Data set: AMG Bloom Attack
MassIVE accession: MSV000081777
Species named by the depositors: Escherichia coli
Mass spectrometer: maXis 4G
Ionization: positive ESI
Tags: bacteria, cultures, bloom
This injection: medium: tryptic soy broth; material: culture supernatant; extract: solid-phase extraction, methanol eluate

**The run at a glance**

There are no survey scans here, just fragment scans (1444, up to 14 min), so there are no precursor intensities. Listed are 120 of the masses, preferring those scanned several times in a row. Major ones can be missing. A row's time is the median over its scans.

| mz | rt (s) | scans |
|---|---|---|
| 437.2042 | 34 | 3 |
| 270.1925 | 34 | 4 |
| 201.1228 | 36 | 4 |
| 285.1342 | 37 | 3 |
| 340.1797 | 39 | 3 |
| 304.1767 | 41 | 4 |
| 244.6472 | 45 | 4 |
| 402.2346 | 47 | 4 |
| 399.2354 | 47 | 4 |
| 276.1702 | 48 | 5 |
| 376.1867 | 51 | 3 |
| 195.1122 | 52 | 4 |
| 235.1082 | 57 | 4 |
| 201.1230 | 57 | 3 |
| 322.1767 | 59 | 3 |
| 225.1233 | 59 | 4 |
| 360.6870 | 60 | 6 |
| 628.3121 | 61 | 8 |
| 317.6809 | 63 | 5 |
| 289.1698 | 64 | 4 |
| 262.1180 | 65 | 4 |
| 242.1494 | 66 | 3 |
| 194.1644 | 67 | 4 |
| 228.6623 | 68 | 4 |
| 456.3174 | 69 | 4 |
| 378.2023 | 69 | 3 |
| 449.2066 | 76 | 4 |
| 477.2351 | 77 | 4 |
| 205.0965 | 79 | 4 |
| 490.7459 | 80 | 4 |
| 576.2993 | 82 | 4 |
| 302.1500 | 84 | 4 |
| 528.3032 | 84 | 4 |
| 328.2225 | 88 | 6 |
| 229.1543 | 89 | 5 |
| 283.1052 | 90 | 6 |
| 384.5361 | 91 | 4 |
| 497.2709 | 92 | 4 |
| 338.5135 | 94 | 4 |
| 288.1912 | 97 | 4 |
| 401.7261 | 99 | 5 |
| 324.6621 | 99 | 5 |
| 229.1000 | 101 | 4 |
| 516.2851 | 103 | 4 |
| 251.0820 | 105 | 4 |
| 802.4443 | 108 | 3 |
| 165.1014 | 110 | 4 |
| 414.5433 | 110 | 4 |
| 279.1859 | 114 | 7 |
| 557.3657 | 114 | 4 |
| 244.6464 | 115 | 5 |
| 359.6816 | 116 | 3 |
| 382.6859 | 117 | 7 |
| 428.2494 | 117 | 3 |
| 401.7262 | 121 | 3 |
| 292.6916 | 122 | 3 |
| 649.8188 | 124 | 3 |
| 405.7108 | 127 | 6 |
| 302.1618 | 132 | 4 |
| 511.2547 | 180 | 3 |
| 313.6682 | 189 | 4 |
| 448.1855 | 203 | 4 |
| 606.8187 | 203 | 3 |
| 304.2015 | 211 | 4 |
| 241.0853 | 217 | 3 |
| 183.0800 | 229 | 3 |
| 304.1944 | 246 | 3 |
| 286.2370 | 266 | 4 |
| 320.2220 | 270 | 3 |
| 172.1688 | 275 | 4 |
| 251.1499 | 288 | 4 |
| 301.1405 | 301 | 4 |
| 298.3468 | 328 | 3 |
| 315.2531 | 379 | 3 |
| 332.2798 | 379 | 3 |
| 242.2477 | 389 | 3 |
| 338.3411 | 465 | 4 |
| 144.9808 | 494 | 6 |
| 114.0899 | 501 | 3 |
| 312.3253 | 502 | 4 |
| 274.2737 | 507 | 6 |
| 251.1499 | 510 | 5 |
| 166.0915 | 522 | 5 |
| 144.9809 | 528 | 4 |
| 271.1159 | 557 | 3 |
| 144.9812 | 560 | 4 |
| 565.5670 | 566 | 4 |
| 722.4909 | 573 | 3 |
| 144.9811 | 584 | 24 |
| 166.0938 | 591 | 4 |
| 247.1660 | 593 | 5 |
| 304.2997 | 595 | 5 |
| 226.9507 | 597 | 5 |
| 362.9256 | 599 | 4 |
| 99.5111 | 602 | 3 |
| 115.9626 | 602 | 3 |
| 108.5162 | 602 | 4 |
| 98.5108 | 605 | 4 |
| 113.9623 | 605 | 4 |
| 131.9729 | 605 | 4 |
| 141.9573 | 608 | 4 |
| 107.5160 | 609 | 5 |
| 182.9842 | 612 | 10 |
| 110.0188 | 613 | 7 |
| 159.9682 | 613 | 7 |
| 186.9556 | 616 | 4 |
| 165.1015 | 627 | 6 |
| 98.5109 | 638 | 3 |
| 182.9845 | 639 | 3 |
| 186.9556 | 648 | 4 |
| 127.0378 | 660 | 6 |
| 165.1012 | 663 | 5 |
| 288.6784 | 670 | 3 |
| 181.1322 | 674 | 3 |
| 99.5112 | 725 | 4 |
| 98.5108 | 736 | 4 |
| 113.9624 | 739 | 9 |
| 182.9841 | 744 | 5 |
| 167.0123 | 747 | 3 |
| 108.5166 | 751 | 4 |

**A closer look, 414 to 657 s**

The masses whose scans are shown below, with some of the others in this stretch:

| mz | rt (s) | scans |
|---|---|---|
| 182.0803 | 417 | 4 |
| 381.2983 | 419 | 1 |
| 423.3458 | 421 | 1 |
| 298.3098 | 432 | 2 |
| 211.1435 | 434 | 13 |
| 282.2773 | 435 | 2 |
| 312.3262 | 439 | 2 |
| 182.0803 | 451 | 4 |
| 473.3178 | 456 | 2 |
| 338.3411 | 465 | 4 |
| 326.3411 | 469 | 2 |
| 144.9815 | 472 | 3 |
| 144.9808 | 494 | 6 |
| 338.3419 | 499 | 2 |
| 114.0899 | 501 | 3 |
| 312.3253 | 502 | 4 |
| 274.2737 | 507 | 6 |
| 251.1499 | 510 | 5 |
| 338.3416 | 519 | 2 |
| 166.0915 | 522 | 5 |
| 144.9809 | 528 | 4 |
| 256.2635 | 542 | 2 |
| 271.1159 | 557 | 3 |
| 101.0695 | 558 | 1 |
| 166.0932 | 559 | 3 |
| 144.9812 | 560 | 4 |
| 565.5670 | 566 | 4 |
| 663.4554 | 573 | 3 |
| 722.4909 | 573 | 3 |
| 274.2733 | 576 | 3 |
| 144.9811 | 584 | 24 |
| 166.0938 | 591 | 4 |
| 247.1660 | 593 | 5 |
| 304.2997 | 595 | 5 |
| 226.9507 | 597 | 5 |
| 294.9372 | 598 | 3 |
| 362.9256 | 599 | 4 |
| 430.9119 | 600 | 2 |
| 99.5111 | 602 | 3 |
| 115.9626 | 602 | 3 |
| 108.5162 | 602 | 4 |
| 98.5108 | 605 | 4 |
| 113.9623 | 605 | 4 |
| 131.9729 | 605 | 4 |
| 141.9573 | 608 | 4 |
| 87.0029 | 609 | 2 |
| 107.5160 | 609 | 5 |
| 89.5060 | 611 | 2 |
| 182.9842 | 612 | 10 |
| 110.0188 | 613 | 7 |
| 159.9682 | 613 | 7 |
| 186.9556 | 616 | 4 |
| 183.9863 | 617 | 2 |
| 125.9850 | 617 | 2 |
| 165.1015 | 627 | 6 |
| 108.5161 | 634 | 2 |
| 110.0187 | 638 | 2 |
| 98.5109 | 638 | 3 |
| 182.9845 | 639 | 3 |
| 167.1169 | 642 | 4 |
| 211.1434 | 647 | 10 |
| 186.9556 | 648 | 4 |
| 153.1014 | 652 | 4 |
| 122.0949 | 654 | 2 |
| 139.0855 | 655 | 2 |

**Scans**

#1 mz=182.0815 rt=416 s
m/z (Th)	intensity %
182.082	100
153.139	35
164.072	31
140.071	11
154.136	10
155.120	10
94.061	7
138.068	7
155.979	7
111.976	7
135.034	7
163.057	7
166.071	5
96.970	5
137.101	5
Tentative composition C9H12NO3+.

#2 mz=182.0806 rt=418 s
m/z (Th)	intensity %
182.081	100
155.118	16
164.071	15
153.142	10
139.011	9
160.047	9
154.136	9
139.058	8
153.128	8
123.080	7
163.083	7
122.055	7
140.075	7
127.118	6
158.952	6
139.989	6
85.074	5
The ion is C9H12NO3+. A better scan would help confirm this.

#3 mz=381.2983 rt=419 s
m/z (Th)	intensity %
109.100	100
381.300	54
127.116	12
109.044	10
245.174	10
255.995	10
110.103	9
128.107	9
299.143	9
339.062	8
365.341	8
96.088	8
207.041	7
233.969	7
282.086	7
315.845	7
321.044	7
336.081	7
The ion is C21H42NaO4+. Another ion of the same compound would help confirm this.
Fragment ions:
109.100: C8H13+
245.174: C13H25O4+
381.300: precursor

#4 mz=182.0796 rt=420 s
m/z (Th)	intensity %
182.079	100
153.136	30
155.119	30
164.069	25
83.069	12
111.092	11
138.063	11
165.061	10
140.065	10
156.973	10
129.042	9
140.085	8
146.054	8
The ion is C9H12NO3+. A better scan would help confirm this.

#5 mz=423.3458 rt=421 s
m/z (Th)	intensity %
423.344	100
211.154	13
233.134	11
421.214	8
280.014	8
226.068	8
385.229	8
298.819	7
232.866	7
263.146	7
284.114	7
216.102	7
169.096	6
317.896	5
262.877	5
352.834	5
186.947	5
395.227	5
Tentative composition C24H48NaO4+. Another ion of the same compound would help confirm this.

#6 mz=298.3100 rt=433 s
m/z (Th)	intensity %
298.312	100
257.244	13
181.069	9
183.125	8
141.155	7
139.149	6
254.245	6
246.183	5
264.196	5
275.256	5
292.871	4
Tentative composition C19H40NO+.

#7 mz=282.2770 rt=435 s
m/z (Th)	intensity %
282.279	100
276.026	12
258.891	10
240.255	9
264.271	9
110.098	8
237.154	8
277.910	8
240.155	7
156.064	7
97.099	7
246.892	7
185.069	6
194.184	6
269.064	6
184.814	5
Tentative composition C18H36NO+. A better scan would help confirm this.

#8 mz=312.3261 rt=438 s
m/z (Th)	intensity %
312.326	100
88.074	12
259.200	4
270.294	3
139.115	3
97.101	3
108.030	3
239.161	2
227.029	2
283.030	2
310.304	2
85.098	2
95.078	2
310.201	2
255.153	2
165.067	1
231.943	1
Tentative composition C20H42NO+.

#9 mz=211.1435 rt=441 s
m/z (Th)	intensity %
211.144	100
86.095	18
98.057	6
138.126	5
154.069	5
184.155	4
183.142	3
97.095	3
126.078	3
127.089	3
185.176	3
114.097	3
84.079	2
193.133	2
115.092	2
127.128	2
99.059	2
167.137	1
Tentative composition C11H19N2O2+.

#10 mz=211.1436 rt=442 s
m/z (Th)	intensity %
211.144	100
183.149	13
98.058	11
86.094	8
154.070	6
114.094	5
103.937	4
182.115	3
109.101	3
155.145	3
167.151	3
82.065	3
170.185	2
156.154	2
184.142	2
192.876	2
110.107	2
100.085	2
[M+H]+ of C11H18N2O2; a weak lead is Cyclo(proline-leucine), CC(C)CC1NC(=O)C2CCCN2C1=O or something close to it.

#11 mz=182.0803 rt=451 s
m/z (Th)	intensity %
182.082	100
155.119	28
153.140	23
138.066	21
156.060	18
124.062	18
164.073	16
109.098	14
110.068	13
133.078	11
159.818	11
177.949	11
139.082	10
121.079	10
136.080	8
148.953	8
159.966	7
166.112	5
Tentative composition C9H12NO3+. A better scan would help confirm this.

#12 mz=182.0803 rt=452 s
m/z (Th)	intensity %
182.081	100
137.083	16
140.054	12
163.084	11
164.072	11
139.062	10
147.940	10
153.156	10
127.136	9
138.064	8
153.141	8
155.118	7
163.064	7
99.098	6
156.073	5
Tentative composition C9H12NO3+. A better scan would help confirm this.

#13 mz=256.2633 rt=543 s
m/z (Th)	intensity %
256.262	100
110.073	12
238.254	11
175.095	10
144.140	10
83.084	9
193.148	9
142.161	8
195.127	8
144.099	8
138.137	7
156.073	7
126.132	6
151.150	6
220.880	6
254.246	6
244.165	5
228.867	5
Tentative composition C16H34NO+.

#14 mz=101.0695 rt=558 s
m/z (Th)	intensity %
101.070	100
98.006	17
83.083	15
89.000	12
Tentative composition C4H9N2O+.

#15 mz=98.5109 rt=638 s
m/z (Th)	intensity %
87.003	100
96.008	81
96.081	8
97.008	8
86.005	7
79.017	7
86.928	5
No formula scored well. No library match.

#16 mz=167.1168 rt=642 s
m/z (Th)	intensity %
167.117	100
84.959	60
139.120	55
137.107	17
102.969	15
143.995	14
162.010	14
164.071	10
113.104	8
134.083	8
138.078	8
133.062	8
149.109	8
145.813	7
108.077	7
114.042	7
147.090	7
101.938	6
Tentative composition C9H15N2O+. A better scan would help confirm this.

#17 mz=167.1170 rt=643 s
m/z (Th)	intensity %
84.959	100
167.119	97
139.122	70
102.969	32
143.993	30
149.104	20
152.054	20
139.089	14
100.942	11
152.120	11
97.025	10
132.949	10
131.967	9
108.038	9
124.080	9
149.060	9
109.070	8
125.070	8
Tentative composition C9H15N2O+. A better scan would help confirm this.

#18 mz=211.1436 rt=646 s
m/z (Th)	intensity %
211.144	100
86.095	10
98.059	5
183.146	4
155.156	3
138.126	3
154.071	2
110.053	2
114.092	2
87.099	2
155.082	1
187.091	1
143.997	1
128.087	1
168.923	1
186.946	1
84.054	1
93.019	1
[M+H]+ of C11H18N2O2; a weak lead is Cyclo(proline-leucine), CC(C)CC1NC(=O)C2CCCN2C1=O or something close to it. Class: Carboxylic acids and derivatives.
Fragment ions:
86.095: C5H12N+
98.059: C5H8NO+
114.092: C6H12NO+ (loss of C5H7NO)
138.126: C9H16N+ (loss of C2H3NO2)
155.082: C7H11N2O2+ (loss of C4H8)
211.144: precursor

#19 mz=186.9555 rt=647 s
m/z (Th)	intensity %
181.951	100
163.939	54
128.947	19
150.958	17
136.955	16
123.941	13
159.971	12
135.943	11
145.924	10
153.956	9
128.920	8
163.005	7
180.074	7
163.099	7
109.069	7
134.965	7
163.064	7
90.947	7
Tentative composition C4H5Cl2O4+. A better scan would help confirm this. Some main peaks are unassigned, so the spectrum may be mixed.

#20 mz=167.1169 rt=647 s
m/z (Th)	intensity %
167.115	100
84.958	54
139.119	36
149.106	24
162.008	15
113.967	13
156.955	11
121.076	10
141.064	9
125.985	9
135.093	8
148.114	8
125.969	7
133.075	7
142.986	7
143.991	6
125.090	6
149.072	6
Losses from the precursor: H2O to 149.106, C2H6O to 121.076. No formula scored well. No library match.

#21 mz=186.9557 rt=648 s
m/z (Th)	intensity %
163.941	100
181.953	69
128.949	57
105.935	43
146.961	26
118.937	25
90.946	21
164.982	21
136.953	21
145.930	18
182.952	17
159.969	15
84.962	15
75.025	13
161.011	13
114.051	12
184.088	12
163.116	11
Tentative composition C4H5Cl2O4+. A better scan would help confirm this. Some main peaks are unassigned, so the spectrum may be mixed.

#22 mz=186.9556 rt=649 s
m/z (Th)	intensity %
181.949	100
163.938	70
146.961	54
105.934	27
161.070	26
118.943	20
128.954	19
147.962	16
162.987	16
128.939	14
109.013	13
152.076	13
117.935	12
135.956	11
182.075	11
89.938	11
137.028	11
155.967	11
Tentative composition C4H5Cl2O4+. A better scan would help confirm this. Some main peaks are unassigned, so the spectrum may be mixed.

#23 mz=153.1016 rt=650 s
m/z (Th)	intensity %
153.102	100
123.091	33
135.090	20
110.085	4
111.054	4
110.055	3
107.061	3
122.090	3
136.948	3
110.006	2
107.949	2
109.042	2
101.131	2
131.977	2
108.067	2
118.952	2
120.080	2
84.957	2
Likely formula C8H12N2O ([M+H]+, ion C8H13N2O+).
Fragment ions:
107.061: C6H7N2+ (loss of C2H6O)
111.054: C5H7N2O+ (loss of C3H6)
123.091: C7H11N2+ (loss of CH2O)
135.090: C8H11N2+ (loss of H2O)
153.102: precursor

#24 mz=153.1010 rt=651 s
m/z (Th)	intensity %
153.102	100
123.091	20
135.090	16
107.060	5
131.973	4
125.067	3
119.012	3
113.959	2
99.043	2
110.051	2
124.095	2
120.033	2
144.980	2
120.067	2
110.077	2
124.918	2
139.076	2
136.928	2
Likely formula C8H12N2O ([M+H]+, ion C8H13N2O+). A better scan would help confirm this.
Candidates for C8H12N2O [M+H]+, with the chance of each:
CCc1cnc(CCO)cn1 (in silico): 4%
CCc1cncc(CCO)n1 (in silico): 4%
Cc1cnc(CCO)c(C)n1 (in silico): 4%
not listed: 88%
Fragment ions:
107.060: C6H7N2+ (loss of C2H6O)
123.091: C7H11N2+ (loss of CH2O)
135.090: C8H11N2+ (loss of H2O)
153.102: precursor

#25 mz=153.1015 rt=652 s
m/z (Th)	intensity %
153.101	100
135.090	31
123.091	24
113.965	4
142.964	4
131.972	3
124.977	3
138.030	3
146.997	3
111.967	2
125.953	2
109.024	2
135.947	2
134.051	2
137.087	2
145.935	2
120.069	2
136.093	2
Likely formula C8H12N2O ([M+H]+, ion C8H13N2O+). A better scan would help confirm this.
Fragment ions:
123.091: C7H11N2+ (loss of CH2O)
135.090: C8H11N2+ (loss of H2O)
153.101: precursor

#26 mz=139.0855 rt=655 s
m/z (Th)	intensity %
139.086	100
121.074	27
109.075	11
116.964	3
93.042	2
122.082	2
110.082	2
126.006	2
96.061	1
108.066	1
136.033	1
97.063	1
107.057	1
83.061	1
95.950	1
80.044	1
The ion is C7H11N2O+. A better scan would help confirm this.

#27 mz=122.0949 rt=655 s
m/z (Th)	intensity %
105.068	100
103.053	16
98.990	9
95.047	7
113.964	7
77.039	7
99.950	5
Losses from the precursor: NH3 to 105.068. By mass alone: 77.039 C6H5+. No formula scored well. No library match.

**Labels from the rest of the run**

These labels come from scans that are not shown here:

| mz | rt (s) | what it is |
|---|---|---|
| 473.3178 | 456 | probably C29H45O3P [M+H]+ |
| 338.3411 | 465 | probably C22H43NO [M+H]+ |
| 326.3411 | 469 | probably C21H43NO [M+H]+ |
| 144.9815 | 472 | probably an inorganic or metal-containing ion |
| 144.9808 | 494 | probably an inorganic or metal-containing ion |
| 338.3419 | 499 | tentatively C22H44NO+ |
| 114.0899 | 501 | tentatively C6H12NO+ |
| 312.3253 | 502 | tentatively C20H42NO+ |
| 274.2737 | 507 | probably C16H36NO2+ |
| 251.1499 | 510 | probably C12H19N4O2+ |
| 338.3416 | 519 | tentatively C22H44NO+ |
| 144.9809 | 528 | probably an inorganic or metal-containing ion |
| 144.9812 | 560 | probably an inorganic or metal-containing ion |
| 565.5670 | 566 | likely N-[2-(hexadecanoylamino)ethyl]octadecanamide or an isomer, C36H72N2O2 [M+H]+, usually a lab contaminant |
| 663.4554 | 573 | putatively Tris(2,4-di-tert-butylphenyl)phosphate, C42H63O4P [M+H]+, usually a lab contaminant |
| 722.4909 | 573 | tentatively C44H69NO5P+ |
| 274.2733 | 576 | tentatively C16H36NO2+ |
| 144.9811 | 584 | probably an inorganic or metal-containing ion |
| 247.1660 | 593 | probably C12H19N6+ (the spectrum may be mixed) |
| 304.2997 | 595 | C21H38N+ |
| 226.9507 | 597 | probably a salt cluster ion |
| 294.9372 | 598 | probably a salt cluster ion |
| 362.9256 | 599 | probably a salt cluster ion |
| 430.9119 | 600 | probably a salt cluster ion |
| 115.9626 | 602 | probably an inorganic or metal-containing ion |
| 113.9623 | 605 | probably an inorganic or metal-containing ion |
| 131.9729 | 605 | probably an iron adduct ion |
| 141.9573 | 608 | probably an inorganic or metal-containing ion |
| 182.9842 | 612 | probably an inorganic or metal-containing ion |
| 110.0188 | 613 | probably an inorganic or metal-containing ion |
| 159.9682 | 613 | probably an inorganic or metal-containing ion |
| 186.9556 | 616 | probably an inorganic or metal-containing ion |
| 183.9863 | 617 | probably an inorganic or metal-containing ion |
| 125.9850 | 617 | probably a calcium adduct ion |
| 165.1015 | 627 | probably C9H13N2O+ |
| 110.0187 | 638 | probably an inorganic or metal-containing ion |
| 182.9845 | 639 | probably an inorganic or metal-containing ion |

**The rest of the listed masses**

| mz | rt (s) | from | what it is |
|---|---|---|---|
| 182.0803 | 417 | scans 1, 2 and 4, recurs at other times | tentatively C9H12NO3+ (perhaps background, or a peak's tail) |
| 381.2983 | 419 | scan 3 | probably C21H42NaO4+ |
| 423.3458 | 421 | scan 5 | tentatively C24H48NaO4+ |
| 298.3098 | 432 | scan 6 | tentatively C19H40NO+ |
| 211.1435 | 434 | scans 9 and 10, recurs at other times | tentatively Cyclo(proline-leucine) or an isomer, C11H18N2O2 [M+H]+ (perhaps background, or a peak's tail) |
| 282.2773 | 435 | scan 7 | tentatively C18H36NO+ |
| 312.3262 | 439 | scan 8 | tentatively C20H42NO+ |
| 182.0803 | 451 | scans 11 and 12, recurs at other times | tentatively C9H12NO3+ (perhaps background, or a peak's tail) |
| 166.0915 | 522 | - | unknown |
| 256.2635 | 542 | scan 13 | tentatively C16H34NO+ |
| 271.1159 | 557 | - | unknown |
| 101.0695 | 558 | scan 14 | tentatively C4H9N2O+ |
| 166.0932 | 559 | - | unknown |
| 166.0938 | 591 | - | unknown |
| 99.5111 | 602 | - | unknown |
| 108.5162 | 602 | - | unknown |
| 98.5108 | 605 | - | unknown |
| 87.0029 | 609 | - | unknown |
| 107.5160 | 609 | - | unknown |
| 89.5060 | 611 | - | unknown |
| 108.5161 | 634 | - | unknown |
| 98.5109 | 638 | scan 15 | unknown |
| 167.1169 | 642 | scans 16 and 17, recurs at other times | tentatively C9H15N2O+ (perhaps background, or a peak's tail) |
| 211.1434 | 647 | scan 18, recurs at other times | tentatively Cyclo(proline-leucine) or an isomer, C11H18N2O2 [M+H]+ (perhaps background, or a peak's tail) |
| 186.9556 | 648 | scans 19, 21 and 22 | tentatively C4H5Cl2O4+ (the spectrum may be mixed) |
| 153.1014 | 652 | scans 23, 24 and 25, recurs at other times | probably C8H12N2O [M+H]+ (perhaps background, or a peak's tail) |
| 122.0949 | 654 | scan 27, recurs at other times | unknown (perhaps background, or a peak's tail) |
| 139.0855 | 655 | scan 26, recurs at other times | probably C7H11N2O+ (perhaps background, or a peak's tail) |